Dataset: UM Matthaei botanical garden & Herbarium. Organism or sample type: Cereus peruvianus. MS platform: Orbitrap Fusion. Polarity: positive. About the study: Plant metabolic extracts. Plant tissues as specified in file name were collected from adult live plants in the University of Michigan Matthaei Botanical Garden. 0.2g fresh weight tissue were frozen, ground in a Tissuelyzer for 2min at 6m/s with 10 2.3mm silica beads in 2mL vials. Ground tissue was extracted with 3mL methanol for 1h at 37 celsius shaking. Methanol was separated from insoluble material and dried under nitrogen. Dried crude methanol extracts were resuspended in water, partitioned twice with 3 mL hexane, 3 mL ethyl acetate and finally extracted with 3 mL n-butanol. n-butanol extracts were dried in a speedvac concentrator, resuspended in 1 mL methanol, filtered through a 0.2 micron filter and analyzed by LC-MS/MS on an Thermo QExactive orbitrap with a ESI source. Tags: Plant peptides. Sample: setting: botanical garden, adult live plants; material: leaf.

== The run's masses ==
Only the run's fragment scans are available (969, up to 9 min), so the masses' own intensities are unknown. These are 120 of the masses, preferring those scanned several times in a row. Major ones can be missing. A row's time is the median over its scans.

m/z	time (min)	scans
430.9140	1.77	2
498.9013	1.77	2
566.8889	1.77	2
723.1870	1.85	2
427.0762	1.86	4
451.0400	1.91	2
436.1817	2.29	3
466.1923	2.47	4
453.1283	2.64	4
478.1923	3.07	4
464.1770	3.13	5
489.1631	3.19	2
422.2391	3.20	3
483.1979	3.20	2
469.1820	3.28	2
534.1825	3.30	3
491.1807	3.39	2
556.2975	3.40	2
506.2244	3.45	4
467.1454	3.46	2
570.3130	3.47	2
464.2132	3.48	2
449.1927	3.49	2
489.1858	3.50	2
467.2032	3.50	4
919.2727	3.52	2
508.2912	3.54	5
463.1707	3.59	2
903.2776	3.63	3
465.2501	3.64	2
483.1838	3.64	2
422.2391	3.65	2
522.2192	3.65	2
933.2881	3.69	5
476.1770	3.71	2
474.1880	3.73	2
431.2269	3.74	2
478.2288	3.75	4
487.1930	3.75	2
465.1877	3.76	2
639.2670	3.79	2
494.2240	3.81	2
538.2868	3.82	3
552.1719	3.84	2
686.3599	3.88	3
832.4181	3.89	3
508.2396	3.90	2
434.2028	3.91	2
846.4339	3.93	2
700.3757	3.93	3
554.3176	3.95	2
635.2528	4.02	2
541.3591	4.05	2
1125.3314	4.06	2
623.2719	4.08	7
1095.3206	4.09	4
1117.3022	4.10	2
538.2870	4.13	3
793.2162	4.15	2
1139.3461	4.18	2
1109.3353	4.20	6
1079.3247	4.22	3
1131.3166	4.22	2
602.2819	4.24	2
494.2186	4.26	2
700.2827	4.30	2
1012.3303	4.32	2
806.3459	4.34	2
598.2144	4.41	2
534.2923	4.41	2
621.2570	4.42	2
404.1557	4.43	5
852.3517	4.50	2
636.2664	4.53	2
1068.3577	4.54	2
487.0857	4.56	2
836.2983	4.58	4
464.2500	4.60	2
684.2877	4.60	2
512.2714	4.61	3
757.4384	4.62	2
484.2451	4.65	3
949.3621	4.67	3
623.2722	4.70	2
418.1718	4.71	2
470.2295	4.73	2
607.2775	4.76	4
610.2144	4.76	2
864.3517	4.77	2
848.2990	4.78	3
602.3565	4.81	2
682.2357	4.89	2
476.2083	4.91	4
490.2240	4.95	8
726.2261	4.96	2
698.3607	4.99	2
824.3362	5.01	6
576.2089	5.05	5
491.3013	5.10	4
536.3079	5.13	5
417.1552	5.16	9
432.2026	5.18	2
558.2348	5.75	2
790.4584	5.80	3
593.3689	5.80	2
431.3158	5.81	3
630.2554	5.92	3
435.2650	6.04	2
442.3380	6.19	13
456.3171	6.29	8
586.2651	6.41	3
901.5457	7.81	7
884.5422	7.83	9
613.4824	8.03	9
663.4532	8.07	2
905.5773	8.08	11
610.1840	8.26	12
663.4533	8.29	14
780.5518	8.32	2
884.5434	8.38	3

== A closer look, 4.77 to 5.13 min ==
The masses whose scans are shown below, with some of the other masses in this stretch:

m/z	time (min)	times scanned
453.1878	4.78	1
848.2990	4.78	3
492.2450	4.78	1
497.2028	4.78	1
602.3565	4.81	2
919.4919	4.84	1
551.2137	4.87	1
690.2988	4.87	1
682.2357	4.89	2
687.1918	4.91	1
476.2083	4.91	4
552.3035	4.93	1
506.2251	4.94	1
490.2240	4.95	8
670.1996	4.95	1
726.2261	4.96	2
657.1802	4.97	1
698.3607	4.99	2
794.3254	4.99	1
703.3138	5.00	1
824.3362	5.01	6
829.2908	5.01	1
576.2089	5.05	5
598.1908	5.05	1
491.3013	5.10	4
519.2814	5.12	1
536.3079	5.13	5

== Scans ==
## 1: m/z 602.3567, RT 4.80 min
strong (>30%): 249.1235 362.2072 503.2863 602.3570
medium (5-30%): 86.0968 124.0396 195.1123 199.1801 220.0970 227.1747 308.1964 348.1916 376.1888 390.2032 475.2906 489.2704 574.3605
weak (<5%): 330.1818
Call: Best ion formula, uncertain: C31H48N5O7+. Confidence 0.51.
Peak assignments:
- 86.0968 C5H12N+
- 124.0396 C6H6NO2+
- 195.1123 C10H15N2O2+
- 199.1801 C11H23N2O+
- 220.0970 C12H14NO3+
- 227.1747 C12H23N2O2+
- 249.1235 C13H17N2O3+
- 308.1964 C16H26N3O3+
- 330.1818 C18H24N3O3+
- 348.1916 C18H26N3O4+
- 362.2072 C19H28N3O4+
- 390.2032 C20H28N3O5+
- 475.2906 C25H39N4O5+
- 489.2704 C25H37N4O6+
- 503.2863 C26H39N4O6+ loss of C5H9NO
- 574.3605 C30H48N5O6+ loss of CO
- 602.3570 C31H48N5O7+ (precursor)

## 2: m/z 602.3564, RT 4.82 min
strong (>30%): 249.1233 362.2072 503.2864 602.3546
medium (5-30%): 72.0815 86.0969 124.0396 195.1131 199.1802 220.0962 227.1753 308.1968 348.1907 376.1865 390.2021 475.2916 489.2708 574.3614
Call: Best ion formula, uncertain: C31H48N5O7+. Confidence 0.51.
Peak assignments:
- 72.0815 C4H10N+
- 86.0969 C5H12N+
- 124.0396 C6H6NO2+
- 195.1131 C10H15N2O2+
- 199.1802 C11H23N2O+
- 220.0962 C12H14NO3+
- 227.1753 C12H23N2O2+
- 249.1233 C13H17N2O3+
- 308.1968 C16H26N3O3+
- 348.1907 C18H26N3O4+
- 362.2072 C19H28N3O4+
- 376.1865 C19H26N3O5+
- 390.2021 C20H28N3O5+
- 475.2916 C25H39N4O5+
- 489.2708 C25H37N4O6+
- 503.2864 C26H39N4O6+ loss of C5H9NO
- 574.3614 C30H48N5O6+ loss of CO
- 602.3546 C31H48N5O7+ (precursor)

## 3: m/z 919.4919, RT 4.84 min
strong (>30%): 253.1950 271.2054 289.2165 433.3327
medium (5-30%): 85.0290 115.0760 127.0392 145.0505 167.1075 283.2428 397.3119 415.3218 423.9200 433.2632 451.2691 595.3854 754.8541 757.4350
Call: Composition C45H75O19+; not identified further. Confidence 0.99.
Chance of each structure for C45H74O19 [M+H]+:
- 4% CC(CCC1(O)OC2CC3C4CC=C5CC(OC6OC(CO)C(OC7OC(CO)C(O)C(O)C7O)C(O)C6O)CCC5(C)C4CCC3(C)C2C1C)COC1OC(CO)C(O)C(O)C1O
- 4% Melongoside O, CC(CCC1(O)OC2CC3C4CC=C5CC(OC6OC(CO)C(O)C(OC7OC(CO)C(O)C(O)C7O)C6O)CCC5(C)C4CCC3(C)C2C1C)COC1OC(CO)C(O)C(O)C1O
- 3% CC(CCC1(O)OC2CC3C4CC=C5CC(OC6OC(CO)C(O)C(O)C6OC6OC(CO)C(O)C(O)C6O)CCC5(C)C4CCC3(C)C2C1C)COC1OC(CO)C(O)C(O)C1O
- 89% none of these
Peak assignments:
- 85.0290 C4H5O2+
- 115.0760 C6H11O2+
- 127.0392 C6H7O3+
- 145.0505 C6H9O4+
- 167.1075 C10H15O2+
- 253.1950 C19H25+
- 271.2054 C19H27O+
- 283.2428 C21H31+
- 289.2165 C19H29O2+
- 397.3119 C27H41O2+
- 415.3218 C27H43O3+
- 433.3327 C27H45O4+
- 451.2691 C25H39O7+
- 595.3854 C33H55O9+
- 757.4350 C39H65O14+

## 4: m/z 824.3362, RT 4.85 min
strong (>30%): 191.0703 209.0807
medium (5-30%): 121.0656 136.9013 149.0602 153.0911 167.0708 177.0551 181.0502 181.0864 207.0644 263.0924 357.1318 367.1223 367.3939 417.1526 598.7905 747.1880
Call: Composition C39H54NO18+; not identified further. Confidence 0.98. Class: Lignan glycosides.
Peak assignments:
- 121.0656 C8H9O+
- 149.0602 C9H9O2+
- 153.0911 C9H13O2+
- 167.0708 C9H11O3+
- 177.0551 C10H9O3+
- 181.0502 C9H9O4+
- 181.0864 C10H13O3+
- 191.0703 C11H11O3+
- 207.0644 C11H11O4+
- 209.0807 C11H13O4+
- 263.0924 C14H15O5+
- 357.1318 C20H21O6+
- 367.1223 C14H23O11+

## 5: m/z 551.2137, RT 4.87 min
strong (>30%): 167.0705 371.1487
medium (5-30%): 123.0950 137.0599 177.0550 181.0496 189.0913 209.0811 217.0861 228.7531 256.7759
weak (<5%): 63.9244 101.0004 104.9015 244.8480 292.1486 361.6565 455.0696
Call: Composition C27H35O12+; not identified further. Confidence 0.99.
Peak assignments:
- 137.0599 C8H9O2+
- 167.0705 C9H11O3+
- 177.0550 C10H9O3+
- 181.0496 C9H9O4+
- 189.0913 C12H13O2+
- 209.0811 C11H13O4+
- 217.0861 C13H13O3+
- 371.1487 C21H23O6+

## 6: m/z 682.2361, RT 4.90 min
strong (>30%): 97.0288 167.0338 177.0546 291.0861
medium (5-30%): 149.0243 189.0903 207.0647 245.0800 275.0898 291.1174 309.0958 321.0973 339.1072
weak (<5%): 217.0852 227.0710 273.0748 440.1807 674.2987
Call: Likely formula C31H36O16 ([M+NH4]+, ion C31H40NO16+). Confidence 0.95. Class: Cinnamic acids and derivatives.
Chance of each structure for C31H36O16 [M+NH4]+:
- 11% COc1cc(C=CC(=O)OCC2(O)COC(OCC3OC(Oc4cc(O)c5c(c4)CC(C)OC5=O)C(O)C(O)C3O)C2O)ccc1O (in silico)
- 89% none of these
Peak assignments:
- 97.0288 C5H5O2+
- 149.0243 C8H5O3+
- 167.0338 C8H7O4+
- 177.0546 C10H9O3+
- 189.0903 C12H13O2+
- 207.0647 C11H11O4+
- 227.0710 C14H11O3+
- 245.0800 C14H13O4+
- 273.0748 C15H13O5+
- 291.0861 C15H15O6+
- 291.1174 C23H15+
- 309.0958 C15H17O7+
- 321.0973 C16H17O7+
- 339.1072 C16H19O8+

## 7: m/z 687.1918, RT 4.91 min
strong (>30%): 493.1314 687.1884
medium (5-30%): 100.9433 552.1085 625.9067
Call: Elutes with scan 6, and together they fit one molecule, C31H36O16, as [M+NH4]+ there and [M+Na]+ here. So this ion is probably C31H36NaO16+.
Peak assignments:
- 493.1314 C21H26NaO12+
- 552.1085 C22H25NaO15+•
- 687.1884 C31H36NaO16+ (precursor)

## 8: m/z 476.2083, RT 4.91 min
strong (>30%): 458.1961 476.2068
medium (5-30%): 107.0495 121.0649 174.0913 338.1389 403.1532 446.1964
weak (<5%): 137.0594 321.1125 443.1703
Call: Candidate ion formulas, none certain: C28H30NO6+, score 0.82; C23H35NNaO6S+, score 0.10. Assuming C28H30NO6+: fragment formulas: 458.1961 C28H28NO5+, 446.1964 C27H28NO5+, 403.1532 C25H23O5+, 338.1389 C20H20NO4+, 174.0913 C11H12NO+, 121.0649 C8H9O+, 107.0495 C7H7O+. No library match.

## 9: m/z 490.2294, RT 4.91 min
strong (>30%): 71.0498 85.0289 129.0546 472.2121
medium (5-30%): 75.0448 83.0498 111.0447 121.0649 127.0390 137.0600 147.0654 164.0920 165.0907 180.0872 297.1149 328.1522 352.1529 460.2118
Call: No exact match. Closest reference: Lusitanicoside, C=CCc1ccc(OC2OC(COC3OC(C)C(O)C(O)C3O)C(O)C(O)C2O)cc1 ([M+NH4]+ 460.2177), shifted by +30.0106 (+CH2O). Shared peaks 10, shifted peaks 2. That gives C22H32O11 ([M+NH4]+). The scaffold is a hypothesis.
Peak assignments:
- 71.0498 C4H7O+
- 75.0448 C3H7O2+
- 83.0498 C5H7O+
- 85.0289 C4H5O2+
- 111.0447 C6H7O2+
- 127.0390 C6H7O3+
- 129.0546 C6H9O3+
- 147.0654 C6H11O4+
- 164.0920 C6H14NO4+
- 165.0907 C10H13O2+

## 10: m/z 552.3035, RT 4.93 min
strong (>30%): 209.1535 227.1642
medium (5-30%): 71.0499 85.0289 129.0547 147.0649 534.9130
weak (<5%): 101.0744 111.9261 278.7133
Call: Likely formula C25H42O12 ([M+NH4]+, ion C25H46NO12+). Confidence 0.91.
Peak assignments:
- 71.0499 C4H7O+
- 85.0289 C4H5O2+
- 129.0547 C6H9O3+
- 147.0649 C6H11O4+
- 209.1535 C13H21O2+
- 227.1642 C13H23O3+

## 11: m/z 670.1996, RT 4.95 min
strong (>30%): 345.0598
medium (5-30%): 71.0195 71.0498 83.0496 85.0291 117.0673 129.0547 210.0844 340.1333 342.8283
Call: Likely formula C29H32O17 ([M+NH4]+, ion C29H36NO17+). Confidence 0.94.
Peak assignments:
- 71.0498 C4H7O+
- 83.0496 C5H7O+
- 85.0291 C4H5O2+
- 129.0547 C6H9O3+
- 340.1333 C23H18NO2+
- 345.0598 C17H13O8+

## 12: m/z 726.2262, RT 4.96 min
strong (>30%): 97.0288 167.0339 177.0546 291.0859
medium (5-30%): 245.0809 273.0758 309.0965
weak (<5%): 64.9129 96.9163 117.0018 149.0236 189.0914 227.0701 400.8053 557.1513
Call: Candidate ion formulas, none certain: C32H40NO18+, score 0.52. The first would be C32H36O18 as [M+NH4]+. Assuming C32H40NO18+: assigned ions: 309.0965 C15H17O7+, 291.0859 C15H15O6+, 273.0758 C15H13O5+, 245.0809 C14H13O4+, 227.0701 C14H11O3+, 177.0546 C10H9O3+, 167.0339 C8H7O4+, 97.0288 C5H5O2+. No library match.

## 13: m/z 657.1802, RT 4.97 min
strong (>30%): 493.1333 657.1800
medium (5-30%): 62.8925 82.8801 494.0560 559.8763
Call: Best ion formula, uncertain: C32H33O15+. A better scan would help confirm this. Confidence 0.85.
Peak assignments:
- 493.1333 C23H25O12+
- 657.1800 C32H33O15+ (precursor)

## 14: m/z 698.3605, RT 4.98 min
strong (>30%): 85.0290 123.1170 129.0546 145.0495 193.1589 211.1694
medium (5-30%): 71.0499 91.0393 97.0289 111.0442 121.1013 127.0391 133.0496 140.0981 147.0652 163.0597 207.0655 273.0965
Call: Likely formula C31H52O16 ([M+NH4]+, ion C31H56NO16+). Confidence 0.99.
Peak assignments:
- 71.0499 C4H7O+
- 85.0290 C4H5O2+
- 91.0393 C3H7O3+
- 97.0289 C5H5O2+
- 111.0442 C6H7O2+
- 121.1013 C9H13+
- 123.1170 C9H15+
- 127.0391 C6H7O3+
- 129.0546 C6H9O3+
- 133.0496 C5H9O4+
- 145.0495 C6H9O4+
- 147.0652 C6H11O4+
- 163.0597 C6H11O5+
- 193.1589 C13H21O+
- 207.0655 C11H11O4+
- 211.1694 C13H23O2+
- 273.0965 C12H17O7+

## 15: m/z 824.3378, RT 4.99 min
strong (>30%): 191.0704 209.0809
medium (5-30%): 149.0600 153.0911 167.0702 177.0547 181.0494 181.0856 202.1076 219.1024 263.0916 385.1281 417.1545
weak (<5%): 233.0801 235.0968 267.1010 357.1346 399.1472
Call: Likely formula C39H50O18 ([M+NH4]+, ion C39H54NO18+). Confidence 0.98.
Chance of each structure for C39H50O18 [M+NH4]+:
- 9% COc1cc(C2OCC3C(c4cc(OC)c(OC(CO)C(O)c5cc(OC)c(OC6OC(CO)C(O)C(O)C6O)c(OC)c5)c(OC)c4)OCC23)cc(OC)c1O
- 7% COc1cc(C(O)C(CO)Oc2c(OC)cc(C3OCC4C(c5cc(OC)c(OC6OC(CO)C(O)C(O)C6O)c(OC)c5)OCC34)cc2OC)cc(OC)c1O
- 84% none of these
Peak assignments:
- 149.0600 C9H9O2+
- 153.0911 C9H13O2+
- 167.0702 C9H11O3+
- 177.0547 C10H9O3+
- 181.0494 C9H9O4+
- 181.0856 C10H13O3+
- 191.0704 C11H11O3+
- 202.1076 C9H16NO4+
- 209.0809 C11H13O4+
- 219.1024 C13H15O3+
- 233.0801 C13H13O4+
- 235.0968 C13H15O4+
- 263.0916 C14H15O5+
- 267.1010 C17H15O3+
- 385.1281 C21H21O7+
- 417.1545 C22H25O8+

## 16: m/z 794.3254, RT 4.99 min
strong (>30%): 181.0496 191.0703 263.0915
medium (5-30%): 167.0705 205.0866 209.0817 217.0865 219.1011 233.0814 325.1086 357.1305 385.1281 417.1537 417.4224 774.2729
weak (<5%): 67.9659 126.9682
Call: Likely formula C38H48O17 ([M+NH4]+, ion C38H52NO17+). Confidence 0.92.
Peak assignments:
- 167.0705 C9H11O3+
- 181.0496 C9H9O4+
- 191.0703 C11H11O3+
- 205.0866 C12H13O3+
- 209.0817 C11H13O4+
- 217.0865 C13H13O3+
- 219.1011 C13H15O3+
- 233.0814 C13H13O4+
- 263.0915 C14H15O5+
- 325.1086 C19H17O5+
- 385.1281 C21H21O7+
- 417.1537 C22H25O8+

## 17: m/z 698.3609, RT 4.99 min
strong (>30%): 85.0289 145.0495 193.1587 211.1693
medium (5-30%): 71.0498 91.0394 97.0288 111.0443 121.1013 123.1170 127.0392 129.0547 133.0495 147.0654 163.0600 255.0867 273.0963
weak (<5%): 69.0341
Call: Likely formula C31H52O16 ([M+NH4]+, ion C31H56NO16+). Confidence 0.99.
Peak assignments:
- 69.0341 C4H5O+
- 71.0498 C4H7O+
- 85.0289 C4H5O2+
- 91.0394 C3H7O3+
- 97.0288 C5H5O2+
- 111.0443 C6H7O2+
- 121.1013 C9H13+
- 123.1170 C9H15+
- 127.0392 C6H7O3+
- 129.0547 C6H9O3+
- 133.0495 C5H9O4+
- 145.0495 C6H9O4+
- 147.0654 C6H11O4+
- 163.0600 C6H11O5+
- 193.1587 C13H21O+
- 211.1693 C13H23O2+
- 255.0867 C12H15O6+
- 273.0963 C12H17O7+

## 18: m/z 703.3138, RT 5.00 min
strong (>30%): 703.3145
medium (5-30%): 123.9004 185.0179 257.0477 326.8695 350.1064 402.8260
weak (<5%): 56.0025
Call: Appears at about the same time as scan 14, and together they fit one molecule, C31H52O16, as [M+NH4]+ there and [M+Na]+ here. That would make the ion C31H52NaO16+.

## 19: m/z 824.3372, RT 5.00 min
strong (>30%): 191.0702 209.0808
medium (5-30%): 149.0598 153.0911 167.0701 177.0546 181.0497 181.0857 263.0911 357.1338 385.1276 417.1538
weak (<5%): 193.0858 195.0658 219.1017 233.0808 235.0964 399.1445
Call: Likely formula C39H50O18 ([M+NH4]+, ion C39H54NO18+). Confidence 0.98. Class: Lignan glycosides.
Chance of each structure for C39H50O18 [M+NH4]+:
- 9% COc1cc(C2OCC3C(c4cc(OC)c(OC(CO)C(O)c5cc(OC)c(OC6OC(CO)C(O)C(O)C6O)c(OC)c5)c(OC)c4)OCC23)cc(OC)c1O
- 7% COc1cc(C(O)C(CO)Oc2c(OC)cc(C3OCC4C(c5cc(OC)c(OC6OC(CO)C(O)C(O)C6O)c(OC)c5)OCC34)cc2OC)cc(OC)c1O
- 84% none of these
Peak assignments:
- 149.0598 C9H9O2+
- 153.0911 C9H13O2+
- 167.0701 C9H11O3+
- 177.0546 C10H9O3+
- 181.0497 C9H9O4+
- 181.0857 C10H13O3+
- 191.0702 C11H11O3+
- 195.0658 C10H11O4+
- 209.0808 C11H13O4+
- 219.1017 C13H15O3+
- 233.0808 C13H13O4+
- 235.0964 C13H15O4+
- 263.0911 C14H15O5+
- 357.1338 C20H21O6+
- 385.1276 C21H21O7+
- 399.1445 C22H23O7+
- 417.1538 C22H25O8+

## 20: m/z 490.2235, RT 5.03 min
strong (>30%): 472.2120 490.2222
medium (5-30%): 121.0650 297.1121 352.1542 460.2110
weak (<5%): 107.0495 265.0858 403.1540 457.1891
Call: Formula only (level 4): ion C29H32NO6+; adduct uncertain.
Peak assignments:
- 121.0650 C8H9O+
- 265.0858 C17H13O3+
- 297.1121 C18H17O4+
- 352.1542 C21H22NO4+
- 460.2110 C28H30NO5+ loss of CH2O
- 472.2120 C29H30NO5+ loss of H2O
- 490.2222 C29H32NO6+ (precursor)

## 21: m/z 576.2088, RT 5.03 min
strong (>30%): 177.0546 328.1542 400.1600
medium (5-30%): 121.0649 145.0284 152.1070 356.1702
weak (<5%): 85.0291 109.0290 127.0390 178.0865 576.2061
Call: Likely formula C28H33NO12 ([M+H]+, ion C28H34NO12+). Confidence 0.86.
Peak assignments:
- 121.0649 C8H9O+
- 127.0390 C6H7O3+
- 145.0284 C9H5O2+
- 152.1070 C9H14NO+
- 177.0546 C10H9O3+
- 178.0865 C10H12NO2+
- 328.1542 C19H22NO4+
- 356.1702 C17H26NO7+
- 400.1600 C18H26NO9+
- 576.2061 C28H34NO12+ (precursor)

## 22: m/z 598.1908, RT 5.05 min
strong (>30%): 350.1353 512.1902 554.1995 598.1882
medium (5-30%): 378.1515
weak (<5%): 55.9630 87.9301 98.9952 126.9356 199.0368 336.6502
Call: Appears at about the same time as scan 21, and the two masses fit one molecule, C28H33NO12, as [M+H]+ there and [M+Na]+ here. The ion is then C28H33NNaO12+.
Peak assignments:
- 199.0368 C10H8NaO3+
- 350.1353 C19H21NNaO4+
- 378.1515 C17H25NNaO7+
- 512.1902 C25H31NNaO9+ loss of C3H2O3
- 554.1995 C27H33NNaO10+ loss of CO2
- 598.1882 C28H33NNaO12+ (precursor)

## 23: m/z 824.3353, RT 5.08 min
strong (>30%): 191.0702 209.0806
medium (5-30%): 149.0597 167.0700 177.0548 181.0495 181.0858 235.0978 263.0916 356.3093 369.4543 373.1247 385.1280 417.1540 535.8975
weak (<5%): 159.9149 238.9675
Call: Likely formula C39H50O18 ([M+NH4]+, ion C39H54NO18+). Confidence 0.97. Class: Lignan glycosides.
Chance of each structure for C39H50O18 [M+NH4]+:
- 9% COc1cc(C2OCC3C(c4cc(OC)c(OC(CO)C(O)c5cc(OC)c(OC6OC(CO)C(O)C(O)C6O)c(OC)c5)c(OC)c4)OCC23)cc(OC)c1O
- 7% COc1cc(C(O)C(CO)Oc2c(OC)cc(C3OCC4C(c5cc(OC)c(OC6OC(CO)C(O)C(O)C6O)c(OC)c5)OCC34)cc2OC)cc(OC)c1O
- 84% none of these
Peak assignments:
- 149.0597 C9H9O2+
- 167.0700 C9H11O3+
- 177.0548 C10H9O3+
- 181.0495 C9H9O4+
- 181.0858 C10H13O3+
- 191.0702 C11H11O3+
- 209.0806 C11H13O4+
- 235.0978 C13H15O4+
- 263.0916 C14H15O5+
- 385.1280 C21H21O7+
- 417.1540 C22H25O8+

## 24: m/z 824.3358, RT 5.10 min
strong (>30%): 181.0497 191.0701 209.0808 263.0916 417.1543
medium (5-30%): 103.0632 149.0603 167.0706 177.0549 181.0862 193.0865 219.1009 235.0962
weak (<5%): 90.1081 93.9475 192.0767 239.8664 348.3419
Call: Likely formula C39H50O18 ([M+NH4]+, ion C39H54NO18+). Confidence 0.96.
Chance of each structure for C39H50O18 [M+NH4]+:
- 9% COc1cc(C2OCC3C(c4cc(OC)c(OC(CO)C(O)c5cc(OC)c(OC6OC(CO)C(O)C(O)C6O)c(OC)c5)c(OC)c4)OCC23)cc(OC)c1O
- 7% COc1cc(C(O)C(CO)Oc2c(OC)cc(C3OCC4C(c5cc(OC)c(OC6OC(CO)C(O)C(O)C6O)c(OC)c5)OCC34)cc2OC)cc(OC)c1O
- 84% none of these
Peak assignments:
- 149.0603 C9H9O2+
- 167.0706 C9H11O3+
- 177.0549 C10H9O3+
- 181.0497 C9H9O4+
- 181.0862 C10H13O3+
- 191.0701 C11H11O3+
- 193.0865 C11H13O3+
- 209.0808 C11H13O4+
- 219.1009 C13H15O3+
- 235.0962 C13H15O4+
- 263.0916 C14H15O5+
- 417.1543 C22H25O8+

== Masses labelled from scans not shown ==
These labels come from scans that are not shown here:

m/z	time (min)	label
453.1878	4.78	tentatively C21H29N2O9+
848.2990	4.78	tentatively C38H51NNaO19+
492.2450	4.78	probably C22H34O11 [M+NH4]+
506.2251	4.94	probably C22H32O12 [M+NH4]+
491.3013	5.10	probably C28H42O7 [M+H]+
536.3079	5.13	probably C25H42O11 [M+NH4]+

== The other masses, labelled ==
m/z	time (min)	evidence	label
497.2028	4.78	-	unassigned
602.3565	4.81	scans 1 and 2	tentatively C31H48N5O7+
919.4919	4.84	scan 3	C45H75O19+
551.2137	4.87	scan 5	C27H35O12+
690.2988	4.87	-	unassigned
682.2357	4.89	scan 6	probably C31H36O16 [M+NH4]+
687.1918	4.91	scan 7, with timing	probably [M+Na]+ of the molecule that gives 682.2357 (C31H36O16)
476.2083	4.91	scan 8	unassigned
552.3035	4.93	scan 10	probably C25H42O12 [M+NH4]+
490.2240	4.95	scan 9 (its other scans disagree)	probably C22H32O11 [M+NH4]+
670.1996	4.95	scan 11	probably C29H32O17 [M+NH4]+
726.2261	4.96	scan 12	unassigned
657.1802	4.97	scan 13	tentatively C32H33O15+
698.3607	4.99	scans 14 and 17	probably C31H52O16 [M+NH4]+
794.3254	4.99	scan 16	probably C38H48O17 [M+NH4]+
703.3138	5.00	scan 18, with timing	probably [M+Na]+ of the molecule that gives 698.3607 (C31H52O16)
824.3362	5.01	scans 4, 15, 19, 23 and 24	probably C39H50O18 [M+NH4]+
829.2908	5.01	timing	probably [M+Na]+ of the molecule that gives 824.3362 (C39H50O18)
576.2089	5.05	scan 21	probably C28H33NO12 [M+H]+
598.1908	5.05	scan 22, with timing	probably [M+Na]+ of the molecule that gives 576.2089 (C28H33NO12)
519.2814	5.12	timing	probably [M+H]+ of the molecule that gives 536.3079 (C25H42O11)

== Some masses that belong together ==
- At 4.89 min, 2 masses probably come from one molecule, C31H36O16: 682.2357 [M+NH4]+ and 687.1918 [M+Na]+.
- At 4.99 min, 2 masses probably come from one molecule, C31H52O16: 698.3607 [M+NH4]+ and 703.3138 [M+Na]+.
- At 5.01 min, 2 masses probably come from one molecule, C39H50O18: 824.3362 [M+NH4]+ and 829.2908 [M+Na]+.
- At 5.05 min, 2 masses probably come from one molecule, C28H33NO12: 576.2089 [M+H]+ and 598.1908 [M+Na]+.
- At 5.13 min, 2 masses probably come from one molecule, C25H42O11: 536.3079 [M+NH4]+ and 519.2814 [M+H]+.